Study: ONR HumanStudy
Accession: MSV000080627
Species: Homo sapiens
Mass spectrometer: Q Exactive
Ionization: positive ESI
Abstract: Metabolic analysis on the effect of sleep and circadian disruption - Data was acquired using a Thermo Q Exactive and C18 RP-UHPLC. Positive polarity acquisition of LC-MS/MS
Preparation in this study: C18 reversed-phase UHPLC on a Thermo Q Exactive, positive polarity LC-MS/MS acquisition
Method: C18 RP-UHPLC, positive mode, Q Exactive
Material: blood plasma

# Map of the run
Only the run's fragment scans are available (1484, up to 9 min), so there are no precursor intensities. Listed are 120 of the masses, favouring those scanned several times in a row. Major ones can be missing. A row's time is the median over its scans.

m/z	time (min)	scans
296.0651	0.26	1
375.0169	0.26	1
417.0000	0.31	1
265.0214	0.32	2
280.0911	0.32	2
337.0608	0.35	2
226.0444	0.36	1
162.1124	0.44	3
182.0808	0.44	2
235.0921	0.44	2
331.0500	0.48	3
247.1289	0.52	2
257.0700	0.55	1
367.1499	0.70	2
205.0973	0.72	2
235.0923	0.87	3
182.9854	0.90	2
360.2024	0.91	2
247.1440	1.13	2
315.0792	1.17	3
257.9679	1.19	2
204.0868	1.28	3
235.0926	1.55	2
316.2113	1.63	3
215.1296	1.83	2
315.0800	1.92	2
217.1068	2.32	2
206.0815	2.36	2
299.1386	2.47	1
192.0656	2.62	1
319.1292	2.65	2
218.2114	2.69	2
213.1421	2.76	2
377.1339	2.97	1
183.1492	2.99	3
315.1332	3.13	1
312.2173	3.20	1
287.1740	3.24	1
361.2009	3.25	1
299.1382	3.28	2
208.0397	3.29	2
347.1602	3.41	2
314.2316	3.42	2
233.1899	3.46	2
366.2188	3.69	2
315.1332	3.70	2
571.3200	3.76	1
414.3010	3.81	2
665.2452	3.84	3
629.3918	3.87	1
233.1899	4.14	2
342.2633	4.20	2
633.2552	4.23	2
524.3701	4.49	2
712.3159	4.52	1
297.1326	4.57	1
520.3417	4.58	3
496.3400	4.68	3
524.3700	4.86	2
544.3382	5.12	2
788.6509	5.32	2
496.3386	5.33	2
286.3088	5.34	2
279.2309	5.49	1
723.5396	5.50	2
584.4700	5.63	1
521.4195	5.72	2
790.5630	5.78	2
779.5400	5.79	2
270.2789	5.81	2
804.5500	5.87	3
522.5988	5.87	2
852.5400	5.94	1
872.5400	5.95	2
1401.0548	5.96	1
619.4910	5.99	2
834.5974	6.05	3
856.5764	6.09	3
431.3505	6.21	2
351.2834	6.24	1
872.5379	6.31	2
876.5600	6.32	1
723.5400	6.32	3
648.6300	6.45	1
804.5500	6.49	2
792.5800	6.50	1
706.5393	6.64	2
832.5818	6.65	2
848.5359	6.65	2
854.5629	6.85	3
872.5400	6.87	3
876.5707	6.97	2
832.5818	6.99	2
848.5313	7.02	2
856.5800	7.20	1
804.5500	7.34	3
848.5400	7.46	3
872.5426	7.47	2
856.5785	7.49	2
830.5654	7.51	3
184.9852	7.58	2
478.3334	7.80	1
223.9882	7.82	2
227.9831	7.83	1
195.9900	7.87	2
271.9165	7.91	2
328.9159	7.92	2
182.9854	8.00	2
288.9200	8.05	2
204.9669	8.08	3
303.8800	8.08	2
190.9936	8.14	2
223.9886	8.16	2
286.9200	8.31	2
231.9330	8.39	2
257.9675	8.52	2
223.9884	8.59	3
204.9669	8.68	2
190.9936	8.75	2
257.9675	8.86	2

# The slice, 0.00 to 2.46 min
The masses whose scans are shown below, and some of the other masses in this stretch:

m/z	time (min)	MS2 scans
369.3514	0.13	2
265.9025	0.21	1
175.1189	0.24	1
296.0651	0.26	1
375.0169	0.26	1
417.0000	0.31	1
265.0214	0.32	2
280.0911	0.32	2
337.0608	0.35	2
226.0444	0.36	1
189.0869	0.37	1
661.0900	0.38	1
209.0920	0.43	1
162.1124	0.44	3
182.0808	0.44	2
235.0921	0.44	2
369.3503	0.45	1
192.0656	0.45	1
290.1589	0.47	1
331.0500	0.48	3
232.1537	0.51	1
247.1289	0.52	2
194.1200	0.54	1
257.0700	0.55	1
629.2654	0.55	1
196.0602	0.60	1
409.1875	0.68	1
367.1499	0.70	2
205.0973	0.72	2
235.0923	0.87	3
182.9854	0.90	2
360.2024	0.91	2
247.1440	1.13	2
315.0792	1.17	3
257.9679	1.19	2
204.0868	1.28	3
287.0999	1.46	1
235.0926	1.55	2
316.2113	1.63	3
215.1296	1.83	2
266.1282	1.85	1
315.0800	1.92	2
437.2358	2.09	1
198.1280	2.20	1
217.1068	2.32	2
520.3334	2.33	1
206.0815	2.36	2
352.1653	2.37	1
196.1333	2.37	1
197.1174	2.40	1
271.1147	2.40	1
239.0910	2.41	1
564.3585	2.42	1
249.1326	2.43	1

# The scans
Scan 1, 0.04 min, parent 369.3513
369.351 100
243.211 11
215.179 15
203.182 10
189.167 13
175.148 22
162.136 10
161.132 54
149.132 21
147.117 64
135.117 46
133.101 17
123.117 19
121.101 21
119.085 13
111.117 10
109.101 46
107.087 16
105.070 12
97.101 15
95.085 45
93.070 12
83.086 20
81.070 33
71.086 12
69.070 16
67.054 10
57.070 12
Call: Ion formula C27H45+; adduct and structure open. Likely class: Steroids and steroid derivatives.
Assigned peaks:
- 369.351 = C27H45+ precursor
- 243.211 = C18H27+
- 215.179 = C16H23+
- 175.148 = C13H19+
- 161.132 = C12H17+
- 149.132 = C11H17+
- 147.117 = C11H15+
- 135.117 = C10H15+
- 133.101 = C10H13+
- 123.117 = C9H15+
- 121.101 = C9H13+
- 119.085 = C9H11+
- 111.117 = C8H15+
- 109.101 = C8H13+
- 105.070 = C8H9+
- 97.101 = C7H13+
- 95.085 = C7H11+
- 93.070 = C7H9+
- 83.086 = C6H11+
- 81.070 = C6H9+
- 71.086 = C5H11+
- 69.070 = C5H9+
- 67.054 = C5H7+
- 57.070 = C4H9+

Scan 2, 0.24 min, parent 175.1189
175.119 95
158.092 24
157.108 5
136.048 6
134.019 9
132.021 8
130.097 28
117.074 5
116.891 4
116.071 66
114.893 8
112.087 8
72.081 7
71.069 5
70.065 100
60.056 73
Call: Level 2: Arginine | C6H14N4O2 | [M+H]+ | N=C(N)NCCCC(N)C(=O)O No standard was run, so an isomer is possible. Belongs to Organic acids and derivatives / Carboxylic acids and derivatives.
Assigned peaks:
- 175.119 = C6H15N4O2+ precursor
- 158.092 = C6H12N3O2+ (loss of NH3)
- 157.108 = C6H13N4O+ (loss of H2O)
- 130.097 = C5H12N3O+ (loss of CH3NO)
- 116.071 = C5H10NO2+ (loss of CH5N3)
- 112.087 = C5H10N3+ (loss of CH5NO2)
- 72.081 = C4H10N+
- 70.065 = C4H8N+

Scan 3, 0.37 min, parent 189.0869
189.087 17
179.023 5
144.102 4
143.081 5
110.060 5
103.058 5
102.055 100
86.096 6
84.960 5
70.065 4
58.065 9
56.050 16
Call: Ion formula C7H13N2O4+; adduct and structure open. Likely class: Carboxylic acids and derivatives. Possibly formed in the source.
Assigned peaks:
- 189.087 = C7H13N2O4+ precursor
- 143.081 = C6H11N2O2+ (loss of CH2O2)
- 110.060 = C6H8NO+ (loss of CH5NO3)
- 102.055 = C4H8NO2+ (loss of C3H5NO2)
- 86.096 = C5H12N+
- 70.065 = C4H8N+
- 58.065 = C3H8N+
- 56.050 = C3H6N+

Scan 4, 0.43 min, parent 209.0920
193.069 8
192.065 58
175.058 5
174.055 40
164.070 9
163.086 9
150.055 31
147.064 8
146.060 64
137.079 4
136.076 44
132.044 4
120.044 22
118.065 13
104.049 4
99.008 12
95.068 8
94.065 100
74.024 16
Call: Kynurenine, C10H12N2O3, [M+H]+, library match (level 2). SMILES C(=O)(O)C(N)CC(=O)c1ccccc1N Stereochemistry is not determined. Compound class: Organic oxygen compounds > Organooxygen compounds.
Assigned peaks:
- 192.065 = C10H10NO3+ (loss of NH3)
- 174.055 = C10H8NO2+ (loss of H2O + NH3)
- 164.070 = C9H10NO2+ (loss of CH3NO)
- 163.086 = C9H11N2O+ (loss of CH2O2)
- 150.055 = C8H8NO2+ (loss of C2H5NO)
- 146.060 = C9H8NO+ (loss of CH5NO2)
- 136.076 = C8H10NO+ (loss of C2H3NO2)
- 132.044 = C8H6NO+ (loss of C2H7NO2)
- 120.044 = C7H6NO+ (loss of C3H7NO2)
- 118.065 = C8H8N+ (loss of C2H5NO3)
- 104.049 = C7H6N+
- 99.008 = C4H3O3+
- 94.065 = C6H8N+
- 74.024 = C2H4NO2+

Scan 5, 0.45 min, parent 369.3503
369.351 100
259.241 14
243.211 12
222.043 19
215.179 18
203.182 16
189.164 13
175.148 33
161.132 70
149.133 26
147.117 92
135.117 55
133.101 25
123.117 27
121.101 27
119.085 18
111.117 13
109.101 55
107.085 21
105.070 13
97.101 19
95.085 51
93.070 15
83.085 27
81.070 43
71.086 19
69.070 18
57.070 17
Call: Ion formula C27H45+; adduct and structure open. Likely class: Steroids and steroid derivatives.
Assigned peaks:
- 369.351 = C27H45+ precursor
- 259.241 = C19H31+
- 243.211 = C18H27+
- 215.179 = C16H23+
- 189.164 = C14H21+
- 175.148 = C13H19+
- 161.132 = C12H17+
- 149.133 = C11H17+
- 147.117 = C11H15+
- 135.117 = C10H15+
- 133.101 = C10H13+
- 123.117 = C9H15+
- 121.101 = C9H13+
- 119.085 = C9H11+
- 111.117 = C8H15+
- 109.101 = C8H13+
- 107.085 = C8H11+
- 105.070 = C8H9+
- 97.101 = C7H13+
- 95.085 = C7H11+
- 93.070 = C7H9+
- 83.085 = C6H11+
- 81.070 = C6H9+
- 71.086 = C5H11+
- 69.070 = C5H9+
- 57.070 = C4H9+

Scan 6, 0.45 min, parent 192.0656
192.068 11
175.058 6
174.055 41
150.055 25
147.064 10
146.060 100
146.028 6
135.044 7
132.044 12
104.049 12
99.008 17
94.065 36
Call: Appears at about the same time as scan 4, and together they fit one molecule, C10H12N2O3, as [M+H]+ there and [M+H-NH3]+ here. The ion is then C10H10NO3+.
Assigned peaks:
- 174.055 = C10H8NO2+ (loss of H2O)
- 150.055 = C8H8NO2+ (loss of C2H2O)
- 146.060 = C9H8NO+ (loss of CH2O2)
- 135.044 = C8H7O2+ (loss of C2H3NO)
- 132.044 = C8H6NO+ (loss of C2H4O2)
- 104.049 = C7H6N+ (loss of C3H4O3)
- 99.008 = C4H3O3+ (loss of C6H7N)
- 94.065 = C6H8N+ (loss of C4H2O3)

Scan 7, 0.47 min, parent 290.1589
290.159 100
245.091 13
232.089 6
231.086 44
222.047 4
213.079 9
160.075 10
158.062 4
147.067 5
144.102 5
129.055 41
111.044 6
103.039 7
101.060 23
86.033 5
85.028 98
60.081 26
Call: CAR 6:1;O2, C13H23NO6, [M+H]+; acylcarnitine by its class-specific fragments. The places of the oxygens and of any double bond are not determined.
Assigned peaks:
- 290.159 = C13H24NO6+ precursor
- 231.086 = C10H15O6+ (loss of C3H9N)
- 160.075 = C10H10NO+
- 144.102 = C7H14NO2+
- 129.055 = C6H9O3+
- 111.044 = C6H7O2+
- 103.039 = C4H7O3+
- 101.060 = C5H9O2+
- 85.028 = C4H5O2+
- 60.081 = C3H10N+

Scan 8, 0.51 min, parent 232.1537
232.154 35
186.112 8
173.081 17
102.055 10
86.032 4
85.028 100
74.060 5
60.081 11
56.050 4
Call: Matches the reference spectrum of CAR 4:0: C11H21NO4, ion [M+H]+. The spectrum gives chain length, not branching or attachment site. Compound class: acylcarnitine.
Assigned peaks:
- 232.154 = C11H22NO4+ precursor
- 173.081 = C8H13O4+ (loss of C3H9N)
- 85.028 = C4H5O2+
- 60.081 = C3H10N+

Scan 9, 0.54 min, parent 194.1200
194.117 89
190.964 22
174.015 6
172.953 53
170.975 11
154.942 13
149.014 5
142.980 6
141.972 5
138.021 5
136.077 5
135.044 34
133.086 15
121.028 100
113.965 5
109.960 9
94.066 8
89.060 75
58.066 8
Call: Ion formula C11H16NO2+; adduct and structure open.
Assigned peaks:
- 194.117 = C11H16NO2+ precursor
- 136.077 = C8H10NO+ (loss of C3H6O)
- 135.044 = C8H7O2+ (loss of C3H9N)
- 121.028 = C7H5O2+ (loss of C4H11N)
- 94.066 = C6H8N+
- 58.066 = C3H8N+

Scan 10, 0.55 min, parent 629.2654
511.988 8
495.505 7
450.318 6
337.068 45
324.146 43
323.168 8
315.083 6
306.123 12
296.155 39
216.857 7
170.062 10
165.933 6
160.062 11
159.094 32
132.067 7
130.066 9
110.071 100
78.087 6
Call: Ion C28H37N8O9+, likely [M+H]+ of C28H36N8O9; structure open. Likely class: Polypeptides.
Chance of each structure for C28H36N8O9 [M+H]+:
- CC(NC(=O)C(CO)NC(=O)C(CCC(=O)O)NC(=O)C(Cc1c[nH]c2ccccc12)NC(=O)C(N)Cc1cnc[nH]1)C(=O)O (in silico) (18%)
- not listed (82%)
Assigned peaks:
- 324.146 = C17H18N5O2+
- 160.062 = C7H6N5+
- 110.071 = C5H8N3+

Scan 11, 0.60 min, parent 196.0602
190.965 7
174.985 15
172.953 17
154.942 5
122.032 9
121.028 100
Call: Ion formula C9H10NO4+; adduct and structure open.
Assigned peaks:
- 121.028 = C7H5O2+ (loss of C2H5NO2)

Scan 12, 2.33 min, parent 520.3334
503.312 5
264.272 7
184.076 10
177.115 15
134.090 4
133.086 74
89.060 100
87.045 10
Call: [M+NH4]+, C22H46O12, OCCOCCOCCOCCOCCOCCOCCOCCOCCOCCOCCO, undecaethylene glycol [level 2]. Belongs to Organic oxygen compounds / Organooxygen compounds.
Assigned peaks:
- 177.115 = C11H15NO+•
- 133.086 = C6H13O3+
- 89.060 = C4H9O2+
- 87.045 = C4H7O2+

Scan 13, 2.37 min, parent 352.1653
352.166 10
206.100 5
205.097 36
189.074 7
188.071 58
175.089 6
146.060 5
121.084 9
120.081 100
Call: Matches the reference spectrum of H-phe-trp-oh. Formula C20H21N3O3, ion [M+H]+, structure NC(Cc1ccccc1)C(=O)NC(Cc1c[nH]c2ccccc12)C(=O)O. Isomers are not excluded. Class: Organic acids and derivatives > Carboxylic acids and derivatives.
Assigned peaks:
- 352.166 = C20H22N3O3+ precursor
- 205.097 = C11H13N2O2+
- 188.071 = C11H10NO2+
- 146.060 = C9H8NO+
- 120.081 = C8H10N+ phenylalanine immonium

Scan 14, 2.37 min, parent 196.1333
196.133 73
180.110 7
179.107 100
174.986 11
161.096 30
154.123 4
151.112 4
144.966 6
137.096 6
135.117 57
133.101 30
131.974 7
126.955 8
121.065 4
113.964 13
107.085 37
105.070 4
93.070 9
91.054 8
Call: Ion formula C11H18NO2+; adduct and structure open.
Assigned peaks:
- 196.133 = C11H18NO2+ precursor
- 179.107 = C11H15O2+ (loss of NH3)
- 161.096 = C11H13O+ (loss of H2O + NH3)
- 154.123 = C9H16NO+ (loss of C2H2O)
- 151.112 = C10H15O+ (loss of CH3NO)
- 137.096 = C9H13O+ (loss of C2H5NO)
- 135.117 = C10H15+ (loss of CH3NO2)
- 133.101 = C10H13+ (loss of CH5NO2)
- 121.065 = C8H9O+ (loss of C3H9NO)
- 107.085 = C8H11+ (loss of C3H7NO2)
- 105.070 = C8H9+ (loss of C3H9NO2)
- 93.070 = C7H9+
- 91.054 = C7H7+

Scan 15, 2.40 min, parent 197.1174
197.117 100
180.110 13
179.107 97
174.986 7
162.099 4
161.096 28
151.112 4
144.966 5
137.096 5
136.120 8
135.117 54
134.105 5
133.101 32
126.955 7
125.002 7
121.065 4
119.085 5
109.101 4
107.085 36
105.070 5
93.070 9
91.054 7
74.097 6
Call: C11H16O3, [M+H]+: Loliolide or an isomer (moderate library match). CC1(C)CC(O)CC2(C)OC(=O)C=C12. Belongs to Organoheterocyclic compounds / Benzofurans.
Assigned peaks:
- 197.117 = C11H17O3+ precursor
- 179.107 = C11H15O2+ (loss of H2O)
- 161.096 = C11H13O+ (loss of 2 H2O)
- 151.112 = C10H15O+ (loss of CH2O2)
- 137.096 = C9H13O+ (loss of C2H4O2)
- 135.117 = C10H15+ (loss of CH2O3)
- 133.101 = C10H13+ (loss of CH2O2 + H2O)
- 121.065 = C8H9O+ (loss of C3H8O2)
- 119.085 = C9H11+ (loss of C2H6O3)
- 109.101 = C8H13+ (loss of C3H4O3)
- 107.085 = C8H11+ (loss of C3H6O3)
- 105.070 = C8H9+ (loss of C3H8O3)
- 93.070 = C7H9+
- 91.054 = C7H7+

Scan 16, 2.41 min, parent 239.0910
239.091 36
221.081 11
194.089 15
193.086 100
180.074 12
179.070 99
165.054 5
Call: Ion C12H15O5+, likely [M+H]+ of C12H14O5; structure open.
Chance of each structure for C12H14O5 [M+H]+:
- 3-carboxy-4-methyl-5-propylene-2-furanpropanoic acid, CC=Cc1oc(CCC(=O)O)c(C(=O)O)c1C (40%)
- 3,4-dimethyl-5-carboxyethyl-2-furanacrylic acid, Cc1c(C=CC(=O)O)oc(CCC(=O)O)c1C (5%)
- not listed (55%)
Assigned peaks:
- 239.091 = C12H15O5+ precursor
- 221.081 = C12H13O4+ (loss of H2O)
- 193.086 = C11H13O3+ (loss of CH2O2)
- 179.070 = C10H11O3+ (loss of C2H4O2)
- 165.054 = C9H9O3+ (loss of C3H6O2)

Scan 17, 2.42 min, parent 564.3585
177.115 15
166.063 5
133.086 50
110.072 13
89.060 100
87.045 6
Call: C24H50O13, seen as [M+NH4]+; assigned to dodecaethylene glycol, OCCOCCOCCOCCOCCOCCOCCOCCOCCOCCOCCOCCO. Likely class: Organooxygen compounds.
Chance of each structure for C24H50O13 [M+NH4]+:
- dodecaethylene glycol, OCCOCCOCCOCCOCCOCCOCCOCCOCCOCCOCCOCCO (94%)
- not listed (6%)
Assigned peaks:
- 177.115 = C11H15NO+•
- 133.086 = C6H13O3+
- 89.060 = C4H9O2+
- 87.045 = C4H7O2+

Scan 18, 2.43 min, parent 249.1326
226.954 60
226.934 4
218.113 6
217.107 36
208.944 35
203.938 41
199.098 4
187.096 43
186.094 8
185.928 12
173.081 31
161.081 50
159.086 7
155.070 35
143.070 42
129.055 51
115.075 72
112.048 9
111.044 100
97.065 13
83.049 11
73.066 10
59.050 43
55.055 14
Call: Ion C11H21O6+, likely [M+H]+ of C11H20O6; structure open.
Chance of each structure for C11H20O6 [M+H]+:
- 6-O-[2-(2-hydroxyethoxy)ethyl] 1-O-methyl hexanedioate, COC(=O)CCCCC(=O)OCCOCCO (in silico) (7%)
- O=C(O)CCCCCC(=O)OCCOCCO (in silico) (4%)
- COCCOC(=O)CCCCC(=O)OCCO (in silico) (3%)
- not listed (86%)
Assigned peaks:
- 217.107 = C10H17O5+ (loss of CH4O)
- 187.096 = C9H15O4+ (loss of C2H6O2)
- 173.081 = C8H13O4+ (loss of C3H8O2)
- 161.081 = C7H13O4+ (loss of C4H8O2)
- 155.070 = C8H11O3+
- 143.070 = C7H11O3+
- 129.055 = C6H9O3+
- 115.075 = C6H11O2+
- 111.044 = C6H7O2+
- 97.065 = C6H9O+
- 83.049 = C5H7O+
- 73.066 = C4H9O+
- 59.050 = C3H7O+
- 55.055 = C4H7+

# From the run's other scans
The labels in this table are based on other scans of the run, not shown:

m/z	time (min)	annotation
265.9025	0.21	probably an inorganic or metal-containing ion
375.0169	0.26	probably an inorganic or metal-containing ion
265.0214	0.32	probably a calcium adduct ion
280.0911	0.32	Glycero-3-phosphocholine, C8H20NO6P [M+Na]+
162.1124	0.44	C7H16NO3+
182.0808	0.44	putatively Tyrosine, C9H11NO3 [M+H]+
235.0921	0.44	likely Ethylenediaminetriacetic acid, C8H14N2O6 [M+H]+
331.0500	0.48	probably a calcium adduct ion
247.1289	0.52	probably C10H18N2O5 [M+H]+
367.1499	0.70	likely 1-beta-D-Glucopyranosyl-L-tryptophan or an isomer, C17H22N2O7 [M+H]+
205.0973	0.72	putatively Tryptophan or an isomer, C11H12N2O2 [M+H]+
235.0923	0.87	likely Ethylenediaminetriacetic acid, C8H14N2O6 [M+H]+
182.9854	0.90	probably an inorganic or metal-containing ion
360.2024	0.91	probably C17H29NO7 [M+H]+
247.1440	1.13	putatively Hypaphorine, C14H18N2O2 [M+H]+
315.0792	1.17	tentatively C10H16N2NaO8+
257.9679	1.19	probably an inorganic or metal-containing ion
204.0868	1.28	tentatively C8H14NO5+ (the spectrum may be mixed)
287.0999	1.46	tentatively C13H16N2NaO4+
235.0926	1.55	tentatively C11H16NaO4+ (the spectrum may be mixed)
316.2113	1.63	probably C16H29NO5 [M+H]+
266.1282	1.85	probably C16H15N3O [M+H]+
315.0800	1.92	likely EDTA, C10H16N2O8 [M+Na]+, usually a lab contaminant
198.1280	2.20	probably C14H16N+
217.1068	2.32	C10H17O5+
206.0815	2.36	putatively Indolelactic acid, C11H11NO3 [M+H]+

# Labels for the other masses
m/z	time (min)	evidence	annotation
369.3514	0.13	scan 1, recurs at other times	C27H45+ (perhaps background, or a peak's tail)
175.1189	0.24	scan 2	putatively Arginine, C6H14N4O2 [M+H]+
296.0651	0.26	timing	probably [M+K]+ of the molecule that gives 280.0911 (Glycero-3-phosphocholine)
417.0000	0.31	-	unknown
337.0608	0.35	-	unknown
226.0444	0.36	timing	probably [M+2Na-H]+ of the molecule that gives 182.0808 (putatively Tyrosine)
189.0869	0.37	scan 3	C7H13N2O4+
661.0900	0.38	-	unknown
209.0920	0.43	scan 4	putatively Kynurenine, C10H12N2O3 [M+H]+
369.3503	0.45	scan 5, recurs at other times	C27H45+ (perhaps background, or a peak's tail)
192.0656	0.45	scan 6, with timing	probably [M+H-NH3]+ of the molecule that gives 209.0920 (putatively Kynurenine)
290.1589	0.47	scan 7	CAR 6:1;O2, C13H23NO6 [M+H]+
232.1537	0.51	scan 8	putatively CAR 4:0, C11H21NO4 [M+H]+
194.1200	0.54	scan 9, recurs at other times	C11H16NO2+ (perhaps background, or a peak's tail)
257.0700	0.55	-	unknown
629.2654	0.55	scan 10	probably C28H36N8O9 [M+H]+
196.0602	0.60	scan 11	C9H10NO4+
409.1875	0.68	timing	probably [2M+H]+ of the molecule that gives 205.0973 (putatively Tryptophan or an isomer)
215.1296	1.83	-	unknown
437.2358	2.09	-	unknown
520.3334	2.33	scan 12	putatively undecaethylene glycol, C22H46O12 [M+NH4]+, usually a lab contaminant
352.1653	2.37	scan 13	putatively H-phe-trp-oh, C20H21N3O3 [M+H]+
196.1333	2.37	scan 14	C11H18NO2+
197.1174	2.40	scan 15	tentatively Loliolide or an isomer, C11H16O3 [M+H]+
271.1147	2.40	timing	probably [M+Na]+ of the molecule that gives 249.1326 (C11H20O6)
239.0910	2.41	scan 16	probably C12H14O5 [M+H]+
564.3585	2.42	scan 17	dodecaethylene glycol, C24H50O13 [M+NH4]+, usually a lab contaminant
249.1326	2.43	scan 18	probably C11H20O6 [M+H]+

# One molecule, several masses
- At 0.32 min, 2 masses probably come from one molecule, Glycero-3-phosphocholine (C8H20NO6P): 280.0911 [M+Na]+ and 296.0651 [M+K]+.
- At 0.43 min, 2 masses probably come from one molecule, putatively Kynurenine (C10H12N2O3): 209.0920 [M+H]+ and 192.0656 [M+H-NH3]+.
- At 0.44 min, 2 masses probably come from one molecule, putatively Tyrosine (C9H11NO3): 182.0808 [M+H]+ and 226.0444 [M+2Na-H]+.
- At 0.72 min, 2 masses probably come from one molecule, putatively Tryptophan or an isomer (C11H12N2O2): 205.0973 [M+H]+ and 409.1875 [2M+H]+.
- At 2.43 min, 2 masses probably come from one molecule, C11H20O6: 249.1326 [M+H]+ and 271.1147 [M+Na]+.